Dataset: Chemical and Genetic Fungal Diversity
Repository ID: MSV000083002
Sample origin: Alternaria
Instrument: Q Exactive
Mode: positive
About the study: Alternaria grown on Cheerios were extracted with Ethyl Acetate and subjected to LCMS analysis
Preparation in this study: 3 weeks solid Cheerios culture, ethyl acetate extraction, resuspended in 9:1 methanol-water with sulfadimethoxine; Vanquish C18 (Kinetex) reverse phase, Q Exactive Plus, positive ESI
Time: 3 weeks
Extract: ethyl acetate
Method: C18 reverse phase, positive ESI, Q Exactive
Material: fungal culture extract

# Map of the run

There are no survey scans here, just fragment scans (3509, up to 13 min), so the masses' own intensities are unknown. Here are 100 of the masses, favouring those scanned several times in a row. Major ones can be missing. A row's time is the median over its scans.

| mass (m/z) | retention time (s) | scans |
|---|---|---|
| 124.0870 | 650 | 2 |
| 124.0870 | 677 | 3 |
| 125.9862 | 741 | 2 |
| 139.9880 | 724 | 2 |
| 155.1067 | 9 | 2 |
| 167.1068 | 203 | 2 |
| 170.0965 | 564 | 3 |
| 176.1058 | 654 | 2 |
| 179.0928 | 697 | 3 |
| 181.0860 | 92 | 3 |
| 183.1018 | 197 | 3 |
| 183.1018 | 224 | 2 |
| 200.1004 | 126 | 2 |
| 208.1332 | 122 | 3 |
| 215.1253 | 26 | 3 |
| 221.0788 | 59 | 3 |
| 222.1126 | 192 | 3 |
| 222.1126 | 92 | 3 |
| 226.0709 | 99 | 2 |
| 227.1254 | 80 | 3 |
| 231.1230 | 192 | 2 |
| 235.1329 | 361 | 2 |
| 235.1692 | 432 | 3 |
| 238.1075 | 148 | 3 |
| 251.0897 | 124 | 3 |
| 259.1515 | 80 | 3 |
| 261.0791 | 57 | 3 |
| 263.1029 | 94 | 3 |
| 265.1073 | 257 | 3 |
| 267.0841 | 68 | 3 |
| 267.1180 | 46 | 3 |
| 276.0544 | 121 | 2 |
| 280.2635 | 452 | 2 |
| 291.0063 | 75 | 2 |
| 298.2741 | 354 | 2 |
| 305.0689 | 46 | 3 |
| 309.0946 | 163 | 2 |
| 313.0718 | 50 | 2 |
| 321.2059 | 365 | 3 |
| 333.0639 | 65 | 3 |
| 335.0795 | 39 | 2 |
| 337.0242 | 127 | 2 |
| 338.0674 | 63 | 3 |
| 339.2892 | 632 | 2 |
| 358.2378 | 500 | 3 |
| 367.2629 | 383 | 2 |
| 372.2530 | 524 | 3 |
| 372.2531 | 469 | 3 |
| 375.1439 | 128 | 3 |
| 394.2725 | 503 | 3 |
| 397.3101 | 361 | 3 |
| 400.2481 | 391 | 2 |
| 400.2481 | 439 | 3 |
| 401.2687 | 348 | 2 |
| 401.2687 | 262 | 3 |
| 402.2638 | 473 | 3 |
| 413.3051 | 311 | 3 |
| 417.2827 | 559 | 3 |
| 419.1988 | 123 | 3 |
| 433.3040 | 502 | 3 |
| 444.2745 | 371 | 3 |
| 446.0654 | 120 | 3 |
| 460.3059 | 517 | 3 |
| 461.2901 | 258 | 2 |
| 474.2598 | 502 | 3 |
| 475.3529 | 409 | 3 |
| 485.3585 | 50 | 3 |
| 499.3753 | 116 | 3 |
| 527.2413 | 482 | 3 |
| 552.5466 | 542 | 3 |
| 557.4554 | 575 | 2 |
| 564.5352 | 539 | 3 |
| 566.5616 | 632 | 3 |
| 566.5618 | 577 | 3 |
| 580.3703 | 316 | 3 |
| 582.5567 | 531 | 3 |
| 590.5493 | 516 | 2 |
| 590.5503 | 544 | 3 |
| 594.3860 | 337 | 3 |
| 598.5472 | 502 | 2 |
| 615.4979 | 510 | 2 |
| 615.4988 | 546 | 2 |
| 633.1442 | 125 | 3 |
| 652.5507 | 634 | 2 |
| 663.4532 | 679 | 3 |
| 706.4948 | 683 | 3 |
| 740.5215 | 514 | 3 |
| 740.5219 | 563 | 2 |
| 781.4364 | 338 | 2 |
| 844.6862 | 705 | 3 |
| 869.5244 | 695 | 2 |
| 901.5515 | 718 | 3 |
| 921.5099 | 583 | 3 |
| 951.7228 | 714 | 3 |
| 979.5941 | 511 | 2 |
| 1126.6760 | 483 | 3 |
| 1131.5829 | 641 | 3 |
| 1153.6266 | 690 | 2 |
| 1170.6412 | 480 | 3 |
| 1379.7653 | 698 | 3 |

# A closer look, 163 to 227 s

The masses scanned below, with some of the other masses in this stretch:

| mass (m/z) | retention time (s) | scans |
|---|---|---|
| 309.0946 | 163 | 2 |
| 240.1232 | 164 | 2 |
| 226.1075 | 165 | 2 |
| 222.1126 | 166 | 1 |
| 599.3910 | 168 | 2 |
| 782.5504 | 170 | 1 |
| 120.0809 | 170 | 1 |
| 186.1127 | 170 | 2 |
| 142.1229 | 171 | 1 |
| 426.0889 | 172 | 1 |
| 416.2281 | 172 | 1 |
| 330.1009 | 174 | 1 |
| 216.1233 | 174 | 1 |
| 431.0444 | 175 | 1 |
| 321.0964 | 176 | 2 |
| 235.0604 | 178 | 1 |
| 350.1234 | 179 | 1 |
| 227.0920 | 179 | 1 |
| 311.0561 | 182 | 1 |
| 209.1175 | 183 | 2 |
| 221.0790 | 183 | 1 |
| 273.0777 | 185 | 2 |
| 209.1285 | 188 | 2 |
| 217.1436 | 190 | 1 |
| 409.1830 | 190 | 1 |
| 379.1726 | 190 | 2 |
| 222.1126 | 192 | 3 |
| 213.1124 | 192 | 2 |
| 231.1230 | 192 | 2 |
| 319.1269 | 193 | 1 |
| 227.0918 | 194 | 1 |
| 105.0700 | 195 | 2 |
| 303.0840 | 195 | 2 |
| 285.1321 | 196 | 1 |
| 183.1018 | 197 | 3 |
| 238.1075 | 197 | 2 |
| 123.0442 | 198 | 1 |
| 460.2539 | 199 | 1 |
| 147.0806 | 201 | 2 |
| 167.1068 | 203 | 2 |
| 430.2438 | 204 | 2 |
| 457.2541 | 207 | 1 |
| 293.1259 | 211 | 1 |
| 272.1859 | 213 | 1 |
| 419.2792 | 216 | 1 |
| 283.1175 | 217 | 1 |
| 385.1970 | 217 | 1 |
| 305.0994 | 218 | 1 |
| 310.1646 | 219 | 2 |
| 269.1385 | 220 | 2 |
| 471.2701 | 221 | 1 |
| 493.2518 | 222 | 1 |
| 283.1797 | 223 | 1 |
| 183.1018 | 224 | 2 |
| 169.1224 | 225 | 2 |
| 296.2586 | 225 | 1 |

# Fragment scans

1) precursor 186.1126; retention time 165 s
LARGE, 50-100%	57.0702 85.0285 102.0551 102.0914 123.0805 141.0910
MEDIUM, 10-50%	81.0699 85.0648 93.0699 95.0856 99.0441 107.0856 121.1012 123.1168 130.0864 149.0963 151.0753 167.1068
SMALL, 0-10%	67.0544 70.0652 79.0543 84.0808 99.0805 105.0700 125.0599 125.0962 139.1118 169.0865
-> Composition C9H16NO3+; not identified further. Confidence 0.93.
Fragment ions: 169.0865 = C9H13O3+ loss of NH3 | 151.0753 = C9H11O2+ loss of H2O + NH3 | 141.0910 = C8H13O2+ loss of CH3NO | 125.0962 = C8H13O+ loss of CH3NO2 | 125.0599 = C7H9O2+ loss of C2H7NO | 123.0805 = C8H11O+ loss of CH5NO2 | 107.0856 = C8H11+ loss of CH5NO3 | 105.0700 = C8H9+ | 99.0805 = C6H11O+ loss of C3H5NO2 | 99.0441 = C5H7O2+ loss of C4H9NO | 95.0856 = C7H11+ loss of C2H5NO3 | 93.0699 = C7H9+ loss of C2H7NO3 | 85.0648 = C5H9O+ | 85.0285 = C4H5O2+ | 81.0699 = C6H9+ | 79.0543 = C6H7+ | 67.0544 = C5H7+ | 57.0702 = C4H9+

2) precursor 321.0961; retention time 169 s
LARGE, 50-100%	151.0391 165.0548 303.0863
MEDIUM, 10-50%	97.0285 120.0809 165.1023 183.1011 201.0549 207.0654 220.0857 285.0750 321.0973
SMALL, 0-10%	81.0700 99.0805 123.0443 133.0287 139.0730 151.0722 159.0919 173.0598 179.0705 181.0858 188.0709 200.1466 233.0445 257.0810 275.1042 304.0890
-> Mass differences fit H2O to 303.0863, 2 H2O to 285.0750. By mass alone: 165.1023 C9H13N2O+, 159.0919 C10H11N2+, 123.0443 C7H7O2+, 120.0809 C8H10N+, 99.0805 C6H11O+, 97.0285 C5H5O2+, 81.0700 C6H9+. Possible markers: 120.0809 (phenylalanine immonium).

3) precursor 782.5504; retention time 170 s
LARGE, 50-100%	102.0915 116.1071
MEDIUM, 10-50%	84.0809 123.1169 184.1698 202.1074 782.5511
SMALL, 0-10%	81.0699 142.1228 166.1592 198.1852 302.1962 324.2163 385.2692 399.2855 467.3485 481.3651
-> By mass alone: 166.1592 C11H20N+, 142.1228 C8H16NO+, 123.1169 C9H15+, 116.1071 C6H14NO+, 102.0915 C5H12NO+, 84.0809 C5H10N+, 81.0699 C6H9+. Possible markers: 84.0809 (lysine or pipecolate immonium).

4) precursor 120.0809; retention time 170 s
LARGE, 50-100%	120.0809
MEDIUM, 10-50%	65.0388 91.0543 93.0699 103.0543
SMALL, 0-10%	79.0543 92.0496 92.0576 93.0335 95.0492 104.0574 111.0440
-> Composition C8H10N+; not identified further. Possibly formed in the source. Confidence 1.00.
Fragment ions: 120.0809 = C8H10N+ (precursor) | 103.0543 = C8H7+ loss of NH3 | 93.0699 = C7H9+ loss of HCN | 92.0496 = C6H6N+ loss of C2H4 | 91.0543 = C7H7+ loss of CH3N | 79.0543 = C6H7+ loss of C2H3N | 65.0388 = C5H5+ loss of C3H5N

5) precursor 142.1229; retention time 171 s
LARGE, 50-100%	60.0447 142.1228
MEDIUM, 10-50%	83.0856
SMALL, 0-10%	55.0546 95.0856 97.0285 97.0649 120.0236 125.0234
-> Likely formula C8H15NO ([M+H]+, ion C8H16NO+). Confidence 0.93.
Structure candidates for C8H15NO [M+H]+, most likely first: N-Cyclohexylacetamide, CC(=O)NC1CCCCC1, p=0.47 | other, p=0.53
Fragment ions: 142.1228 = C8H16NO+ (precursor) | 83.0856 = C6H11+ loss of C2H5NO | 60.0447 = C2H6NO+ loss of C6H10 | 55.0546 = C4H7+ loss of C4H9NO

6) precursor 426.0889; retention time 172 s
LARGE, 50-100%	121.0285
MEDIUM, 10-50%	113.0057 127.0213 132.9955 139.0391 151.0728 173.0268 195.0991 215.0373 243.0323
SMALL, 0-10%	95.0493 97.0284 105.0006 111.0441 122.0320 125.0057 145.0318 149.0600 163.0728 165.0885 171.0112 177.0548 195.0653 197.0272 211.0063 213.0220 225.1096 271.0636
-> Likely formula C15H20O9S2 ([M+NH4]+, ion C15H24NO9S2+). Confidence 0.80.
Fragment ions: 271.0636 = C12H15O5S+ | 243.0323 = C10H11O5S+ | 215.0373 = C9H11O4S+ | 213.0220 = C9H9O4S+ | 211.0063 = C9H7O4S+ | 197.0272 = C9H9O3S+ | 195.0653 = C10H11O4+ | 177.0548 = C10H9O3+ | 173.0268 = C7H9O3S+ | 171.0112 = C7H7O3S+ | 149.0600 = C9H9O2+ | 145.0318 = C6H9O2S+ | 139.0391 = C7H7O3+ | 132.9955 = C4H5O3S+ | 127.0213 = C6H7OS+ | 125.0057 = C6H5OS+ | 121.0285 = C7H5O2+ | 113.0057 = C5H5OS+ | 111.0441 = C6H7O2+ | 105.0006 = C3H5O2S+ | 97.0284 = C5H5O2+ | 95.0493 = C6H7O+

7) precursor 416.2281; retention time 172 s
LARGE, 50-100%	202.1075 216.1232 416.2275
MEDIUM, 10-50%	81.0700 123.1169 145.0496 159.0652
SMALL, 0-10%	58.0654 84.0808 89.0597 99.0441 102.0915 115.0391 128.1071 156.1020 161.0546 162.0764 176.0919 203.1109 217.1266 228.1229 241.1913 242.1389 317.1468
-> Likely formula C20H33NO8 ([M+H]+, ion C20H34NO8+). Confidence 0.94.
Fragment ions: 416.2275 = C20H34NO8+ (precursor) | 242.1389 = C12H20NO4+ | 216.1232 = C10H18NO4+ | 202.1075 = C9H16NO4+ | 176.0919 = C7H14NO4+ | 159.0652 = C7H11O4+ | 156.1020 = C8H14NO2+ | 145.0496 = C6H9O4+ | 128.1071 = C7H14NO+ | 123.1169 = C9H15+ | 115.0391 = C5H7O3+ | 102.0915 = C5H12NO+ | 89.0597 = C4H9O2+ | 84.0808 = C5H10N+ | 81.0700 = C6H9+ | 58.0654 = C3H8N+

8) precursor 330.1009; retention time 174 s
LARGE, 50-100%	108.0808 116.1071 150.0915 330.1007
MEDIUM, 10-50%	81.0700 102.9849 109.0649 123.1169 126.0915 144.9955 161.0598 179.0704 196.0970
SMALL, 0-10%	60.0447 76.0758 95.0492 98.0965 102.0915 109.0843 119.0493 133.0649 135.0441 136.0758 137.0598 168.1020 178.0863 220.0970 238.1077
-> Tentative composition C14H20NO6S+. Another ion of the same compound would help confirm this. Confidence 0.83.
Fragment ions: 330.1007 = C14H20NO6S+ (precursor) | 238.1077 = C12H16NO4+ loss of C2H4O2S | 220.0970 = C12H14NO3+ | 196.0970 = C10H14NO3+ | 179.0704 = C10H11O3+ | 178.0863 = C10H12NO2+ | 168.1020 = C9H14NO2+ | 161.0598 = C10H9O2+ | 150.0915 = C9H12NO+ | 144.9955 = C5H5O3S+ | 137.0598 = C8H9O2+ | 136.0758 = C8H10NO+ | 135.0441 = C8H7O2+ | 133.0649 = C9H9O+ | 126.0915 = C7H12NO+ | 123.1169 = C9H15+ | 119.0493 = C8H7O+ | 116.1071 = C6H14NO+ | 109.0649 = C7H9O+ | 108.0808 = C7H10N+ | 102.9849 = C3H3O2S+ | 102.0915 = C5H12NO+ | 98.0965 = C6H12N+ | 95.0492 = C6H7O+ | 81.0700 = C6H9+ | 76.0758 = C3H10NO+ | 60.0447 = C2H6NO+

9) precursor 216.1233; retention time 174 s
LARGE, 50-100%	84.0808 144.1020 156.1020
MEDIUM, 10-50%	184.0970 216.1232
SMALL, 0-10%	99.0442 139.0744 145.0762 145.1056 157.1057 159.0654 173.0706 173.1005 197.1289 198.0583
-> Composition C10H18NO4+; not identified further. Confidence 1.00. Class: Carboxylic acids and derivatives.
Fragment ions: 216.1232 = C10H18NO4+ (precursor) | 184.0970 = C9H14NO3+ loss of CH4O | 159.0654 = C7H11O4+ loss of C3H7N | 156.1020 = C8H14NO2+ loss of C2H4O2 | 144.1020 = C7H14NO2+ loss of C3H4O2 | 84.0808 = C5H10N+

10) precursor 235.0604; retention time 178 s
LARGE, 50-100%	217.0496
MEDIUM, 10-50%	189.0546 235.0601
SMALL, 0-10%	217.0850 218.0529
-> Likely formula C12H10O5 ([M+H]+, ion C12H11O5+). Confidence 0.94.
Structure candidates for C12H10O5 [M+H]+, most likely first: Cc1cc(=O)c2c(CC(=O)O)cc(O)cc2o1, p=0.12 | Anhydrobrazilic Acid, COc1ccc2c(=O)c(CC(=O)O)coc2c1, p=0.08 | 6-acetyl-5,7-dihydroxy-2-methylchromen-4-one, CC(=O)c1c(O)cc2oc(C)cc(=O)c2c1O, p=0.04 | other, p=0.76
Fragment ions: 235.0601 = C12H11O5+ (precursor) | 217.0496 = C12H9O4+ loss of H2O | 189.0546 = C11H9O3+ loss of CH2O2

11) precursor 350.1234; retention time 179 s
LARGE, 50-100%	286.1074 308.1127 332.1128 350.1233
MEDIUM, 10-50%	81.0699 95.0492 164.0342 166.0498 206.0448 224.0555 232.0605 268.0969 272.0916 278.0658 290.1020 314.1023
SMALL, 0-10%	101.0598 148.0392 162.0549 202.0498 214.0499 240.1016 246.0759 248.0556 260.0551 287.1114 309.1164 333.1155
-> Likely formula C17H19NO7 ([M+H]+, ion C17H20NO7+). Confidence 0.95.
Fragment ions: 350.1233 = C17H20NO7+ (precursor) | 332.1128 = C17H18NO6+ loss of H2O | 314.1023 = C17H16NO5+ loss of 2 H2O | 308.1127 = C15H18NO6+ loss of C2H2O | 290.1020 = C15H16NO5+ loss of C2H4O2 | 286.1074 = C16H16NO4+ loss of CH2O2 + H2O | 278.0658 = C13H12NO6+ loss of C4H8O | 272.0916 = C15H14NO4+ loss of C2H6O3 | 268.0969 = C16H14NO3+ | 260.0551 = C13H10NO5+ loss of C4H10O2 | 248.0556 = C12H10NO5+ | 246.0759 = C13H12NO4+ | 240.1016 = C15H14NO2+ | 232.0605 = C12H10NO4+ | 224.0555 = C10H10NO5+ | 214.0499 = C12H8NO3+ | 206.0448 = C10H8NO4+ | 202.0498 = C11H8NO3+ | 166.0498 = C8H8NO3+ | 164.0342 = C8H6NO3+ | 162.0549 = C9H8NO2+ | 148.0392 = C8H6NO2+ | 101.0598 = C5H9O2+ | 95.0492 = C6H7O+ | 81.0699 = C6H9+

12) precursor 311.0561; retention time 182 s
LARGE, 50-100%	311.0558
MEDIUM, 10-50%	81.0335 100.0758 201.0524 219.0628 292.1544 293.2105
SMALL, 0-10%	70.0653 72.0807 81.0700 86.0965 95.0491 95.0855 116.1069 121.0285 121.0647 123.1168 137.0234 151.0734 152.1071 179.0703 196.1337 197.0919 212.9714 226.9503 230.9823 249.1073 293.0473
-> By mass alone: 116.1069 C6H14NO+, 100.0758 C5H10NO+, 95.0855 C7H11+, 95.0491 C6H7O+, 86.0965 C5H12N+, 81.0700 C6H9+, 81.0335 C5H5O+, 72.0807 C4H10N+, 70.0653 C4H8N+. Possible markers: 86.0965 (leucine or isoleucine immonium).

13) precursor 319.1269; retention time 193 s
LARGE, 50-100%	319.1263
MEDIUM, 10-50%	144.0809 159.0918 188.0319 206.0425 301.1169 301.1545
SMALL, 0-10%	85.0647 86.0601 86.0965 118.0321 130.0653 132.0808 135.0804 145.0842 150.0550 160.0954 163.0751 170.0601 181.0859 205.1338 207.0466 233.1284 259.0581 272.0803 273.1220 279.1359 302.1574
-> Likely formula C14H20N2O5 ([M+Na]+, ion C14H20N2NaO5+). A better scan would help confirm this. Confidence 0.72.
Fragment ions: 319.1263 = C14H20N2NaO5+ (precursor) | 301.1169 = C14H18N2NaO4+ loss of H2O | 273.1220 = C13H18N2NaO3+ loss of CH2O2 | 259.0581 = C12H12NaO5+ loss of C2H8N2 | 233.1284 = C13H17N2O2+ loss of CH3NaO3 | 206.0425 = C8H9NNaO4+ | 205.1338 = C12H17N2O+ | 188.0319 = C8H7NNaO3+ | 181.0859 = C10H13O3+ | 170.0601 = C11H8NO+ | 163.0751 = C10H11O2+ | 159.0918 = C10H11N2+ | 150.0550 = C8H8NO2+ | 144.0809 = C10H10N+ | 135.0804 = C9H11O+ | 132.0808 = C9H10N+ | 130.0653 = C9H8N+ | 86.0965 = C5H12N+ | 86.0601 = C4H8NO+ | 85.0647 = C5H9O+

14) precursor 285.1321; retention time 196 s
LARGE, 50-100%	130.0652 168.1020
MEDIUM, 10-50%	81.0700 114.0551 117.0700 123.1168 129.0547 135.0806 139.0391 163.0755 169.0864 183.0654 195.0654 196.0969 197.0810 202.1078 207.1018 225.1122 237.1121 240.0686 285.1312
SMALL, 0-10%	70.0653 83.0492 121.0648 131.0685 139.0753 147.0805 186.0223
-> Tentative composition C14H21O6+. A better scan would help confirm this. Confidence 0.62.
Fragment ions: 285.1312 = C14H21O6+ (precursor) | 237.1121 = C13H17O4+ loss of CH4O2 | 225.1122 = C12H17O4+ loss of C2H4O2 | 207.1018 = C12H15O3+ loss of C2H6O3 | 197.0810 = C10H13O4+ loss of C4H8O2 | 195.0654 = C10H11O4+ loss of C4H10O2 | 183.0654 = C9H11O4+ | 169.0864 = C9H13O3+ | 163.0755 = C10H11O2+ | 147.0805 = C10H11O+ | 139.0753 = C8H11O2+ | 139.0391 = C7H7O3+ | 135.0806 = C9H11O+ | 129.0547 = C6H9O3+ | 123.1168 = C9H15+ | 121.0648 = C8H9O+ | 117.0700 = C9H9+ | 83.0492 = C5H7O+ | 81.0700 = C6H9+

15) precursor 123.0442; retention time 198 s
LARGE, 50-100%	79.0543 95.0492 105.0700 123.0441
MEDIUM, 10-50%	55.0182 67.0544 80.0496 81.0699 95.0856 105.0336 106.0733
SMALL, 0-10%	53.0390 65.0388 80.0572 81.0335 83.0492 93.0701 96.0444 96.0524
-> Tentative composition C7H7O2+. Confidence 0.77.
Fragment ions: 123.0441 = C7H7O2+ (precursor) | 105.0336 = C7H5O+ loss of H2O | 95.0492 = C6H7O+ loss of CO | 79.0543 = C6H7+ loss of CO2 | 67.0544 = C5H7+ loss of C2O2 | 55.0182 = C3H3O+ loss of C4H4O | 53.0390 = C4H5+ loss of C3H2O2

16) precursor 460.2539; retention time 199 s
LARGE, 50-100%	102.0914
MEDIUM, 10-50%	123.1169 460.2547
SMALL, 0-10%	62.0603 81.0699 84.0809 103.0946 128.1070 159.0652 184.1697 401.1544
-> Tentative composition C22H38NO9+. A better scan would help confirm this. Confidence 0.73.
Structure candidates for C22H37NO9 [M+H]+, most likely first: COC(=O)CCC(=O)OCCOC(=O)CCC(=O)OCCN1C(C)(C)CC(O)CC1(C)C (in silico), p=0.11 | other, p=0.89
Fragment ions: 460.2547 = C22H38NO9+ (precursor) | 159.0652 = C7H11O4+ | 128.1070 = C7H14NO+ | 123.1169 = C9H15+ | 102.0914 = C5H12NO+ | 84.0809 = C5H10N+ | 81.0699 = C6H9+ | 62.0603 = C2H8NO+

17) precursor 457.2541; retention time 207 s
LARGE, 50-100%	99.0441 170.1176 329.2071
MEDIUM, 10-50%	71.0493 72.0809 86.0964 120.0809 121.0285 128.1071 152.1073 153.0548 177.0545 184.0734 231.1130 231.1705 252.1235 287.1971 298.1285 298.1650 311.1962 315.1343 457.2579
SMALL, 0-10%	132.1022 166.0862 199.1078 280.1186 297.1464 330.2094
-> Mass differences fit C6H10O4 to 311.1962. Candidate ion formulas, none certain: C22H37N2O8+ 0.64. Assuming C22H37N2O8+: assigned ions: 329.2071 C16H29N2O5+, 311.1962 C16H27N2O4+, 298.1650 C15H24NO5+, 298.1285 C14H20NO6+, 287.1971 C14H27N2O4+, 280.1186 C14H18NO5+, 252.1235 C13H18NO4+, 231.1705 C11H23N2O3+, 231.1130 C13H15N2O2+, 199.1078 C9H15N2O3+, 177.0545 C10H9O3+, 170.1176 C9H16NO2+, 166.0862 C9H12NO2+, 153.0548 C8H9O3+, 152.1073 C9H14NO+, 132.1022 C6H14NO2+, 128.1071 C7H14NO+, 121.0285 C7H5O2+, 120.0809 C8H10N+, 99.0441 C5H7O2+, 86.0964 C5H12N+, 72.0809 C4H10N+, 71.0493 C4H7O+.

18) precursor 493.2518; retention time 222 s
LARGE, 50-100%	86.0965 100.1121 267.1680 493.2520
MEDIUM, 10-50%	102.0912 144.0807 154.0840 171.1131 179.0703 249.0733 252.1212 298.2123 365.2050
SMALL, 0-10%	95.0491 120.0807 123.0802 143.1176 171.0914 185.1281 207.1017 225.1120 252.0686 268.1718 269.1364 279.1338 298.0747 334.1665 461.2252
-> By mass alone: 171.1131 C8H15N2O2+, 171.0914 C11H11N2+, 144.0807 C10H10N+, 143.1176 C7H15N2O+, 123.0802 C8H11O+, 120.0807 C8H10N+, 102.0912 C5H12NO+, 100.1121 C6H14N+, 95.0491 C6H7O+, 86.0965 C5H12N+. Possible markers: 86.0965 (leucine or isoleucine immonium).

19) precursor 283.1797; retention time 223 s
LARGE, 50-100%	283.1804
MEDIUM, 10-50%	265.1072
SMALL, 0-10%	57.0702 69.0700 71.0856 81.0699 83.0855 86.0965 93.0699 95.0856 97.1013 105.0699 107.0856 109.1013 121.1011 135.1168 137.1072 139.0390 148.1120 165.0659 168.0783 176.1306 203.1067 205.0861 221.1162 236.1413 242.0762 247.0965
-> By mass alone: 148.1120 C10H14N+, 137.1072 C8H13N2+, 135.1168 C10H15+, 109.1013 C8H13+, 107.0856 C8H11+, 105.0699 C8H9+, 97.1013 C7H13+, 95.0856 C7H11+, 93.0699 C7H9+, 86.0965 C5H12N+, 83.0855 C6H11+, 81.0699 C6H9+, 71.0856 C5H11+, 69.0700 C5H9+, 57.0702 C4H9+. Possible markers: 86.0965 (leucine or isoleucine immonium).

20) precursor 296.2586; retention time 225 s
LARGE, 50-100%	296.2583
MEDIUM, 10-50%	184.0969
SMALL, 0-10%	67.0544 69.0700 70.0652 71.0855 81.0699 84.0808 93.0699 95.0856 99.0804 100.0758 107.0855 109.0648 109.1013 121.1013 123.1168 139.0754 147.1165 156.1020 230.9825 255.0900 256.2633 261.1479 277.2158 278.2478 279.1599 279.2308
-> Composition C18H34NO2+; not identified further. Confidence 1.00.
Fragment ions: 296.2583 = C18H34NO2+ (precursor) | 278.2478 = C18H32NO+ loss of H2O | 156.1020 = C8H14NO2+ | 147.1165 = C11H15+ | 139.0754 = C8H11O2+ | 123.1168 = C9H15+ | 109.1013 = C8H13+ | 109.0648 = C7H9O+ | 107.0855 = C8H11+ | 99.0804 = C6H11O+ | 95.0856 = C7H11+ | 93.0699 = C7H9+ | 81.0699 = C6H9+ | 71.0855 = C5H11+ | 69.0700 = C5H9+ | 67.0544 = C5H7+

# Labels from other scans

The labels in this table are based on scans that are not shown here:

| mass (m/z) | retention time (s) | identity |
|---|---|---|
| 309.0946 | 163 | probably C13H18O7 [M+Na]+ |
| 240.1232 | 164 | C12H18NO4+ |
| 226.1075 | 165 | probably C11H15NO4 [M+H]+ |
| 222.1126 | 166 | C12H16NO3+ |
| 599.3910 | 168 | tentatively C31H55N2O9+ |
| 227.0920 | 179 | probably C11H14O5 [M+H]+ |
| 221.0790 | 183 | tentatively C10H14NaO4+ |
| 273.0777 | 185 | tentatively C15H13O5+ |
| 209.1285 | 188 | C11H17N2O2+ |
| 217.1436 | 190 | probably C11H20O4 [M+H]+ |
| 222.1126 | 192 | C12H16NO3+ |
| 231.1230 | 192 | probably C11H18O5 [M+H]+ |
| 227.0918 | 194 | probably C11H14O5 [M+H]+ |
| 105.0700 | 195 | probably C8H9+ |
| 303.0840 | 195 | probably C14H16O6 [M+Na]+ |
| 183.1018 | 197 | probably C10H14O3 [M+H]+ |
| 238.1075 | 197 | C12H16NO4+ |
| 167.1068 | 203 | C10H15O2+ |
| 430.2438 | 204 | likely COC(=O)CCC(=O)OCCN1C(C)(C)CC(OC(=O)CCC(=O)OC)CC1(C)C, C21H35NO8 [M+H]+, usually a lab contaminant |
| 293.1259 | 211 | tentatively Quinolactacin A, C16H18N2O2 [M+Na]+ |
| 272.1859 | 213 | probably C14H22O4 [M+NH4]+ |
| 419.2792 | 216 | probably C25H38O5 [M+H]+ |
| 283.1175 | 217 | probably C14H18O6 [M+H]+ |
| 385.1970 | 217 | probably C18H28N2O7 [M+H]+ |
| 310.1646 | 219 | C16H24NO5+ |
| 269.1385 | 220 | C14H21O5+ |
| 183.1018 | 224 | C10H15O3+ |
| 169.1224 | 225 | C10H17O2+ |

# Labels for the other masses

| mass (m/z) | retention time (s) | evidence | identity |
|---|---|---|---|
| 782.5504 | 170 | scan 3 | unknown |
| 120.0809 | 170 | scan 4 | C8H10N+ |
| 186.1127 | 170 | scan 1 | C9H16NO3+ |
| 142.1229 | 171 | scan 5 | probably C8H15NO [M+H]+ |
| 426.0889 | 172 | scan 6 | probably C15H20O9S2 [M+NH4]+ |
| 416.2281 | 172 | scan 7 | probably C20H33NO8 [M+H]+ |
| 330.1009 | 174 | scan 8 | tentatively C14H20NO6S+ |
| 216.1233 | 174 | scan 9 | C10H18NO4+ |
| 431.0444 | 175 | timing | probably [M+Na]+ of the molecule that gives 426.0889 (C15H20O9S2) |
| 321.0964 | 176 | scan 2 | unknown |
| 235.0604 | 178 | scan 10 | probably C12H10O5 [M+H]+ |
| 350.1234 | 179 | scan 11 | probably C17H19NO7 [M+H]+ |
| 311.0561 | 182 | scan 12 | unknown |
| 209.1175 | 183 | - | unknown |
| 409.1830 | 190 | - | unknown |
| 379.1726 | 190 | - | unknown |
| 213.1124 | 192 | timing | probably [M+H-H2O]+ of the molecule that gives 231.1230 (C11H18O5) |
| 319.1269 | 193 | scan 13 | probably C14H20N2O5 [M+Na]+ |
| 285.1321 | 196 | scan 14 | tentatively C14H21O6+ |
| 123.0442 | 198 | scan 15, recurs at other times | tentatively C7H7O2+ (perhaps background, or a peak's tail) |
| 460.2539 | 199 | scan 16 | tentatively C22H38NO9+ |
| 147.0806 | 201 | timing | probably [M+H-2H2O]+ of the molecule that gives 183.1018 (C10H14O3) |
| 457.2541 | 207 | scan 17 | unknown |
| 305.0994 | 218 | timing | probably [M+Na]+ of the molecule that gives 283.1175 (C14H18O6) |
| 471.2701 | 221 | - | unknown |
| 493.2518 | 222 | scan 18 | unknown |
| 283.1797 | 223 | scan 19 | unknown |
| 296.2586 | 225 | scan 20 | C18H34NO2+ |

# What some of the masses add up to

- At 172 s, 2 masses probably come from one molecule, C15H20O9S2: 426.0889 [M+NH4]+ and 431.0444 [M+Na]+.
- At 192 s, 2 masses probably come from one molecule, C11H18O5: 231.1230 [M+H]+ and 213.1124 [M+H-H2O]+.
- At 197 s, 2 masses probably come from one molecule, C10H14O3: 183.1018 [M+H]+ and 147.0806 [M+H-2H2O]+.
- At 217 s, 2 masses probably come from one molecule, C14H18O6: 283.1175 [M+H]+ and 305.0994 [M+Na]+.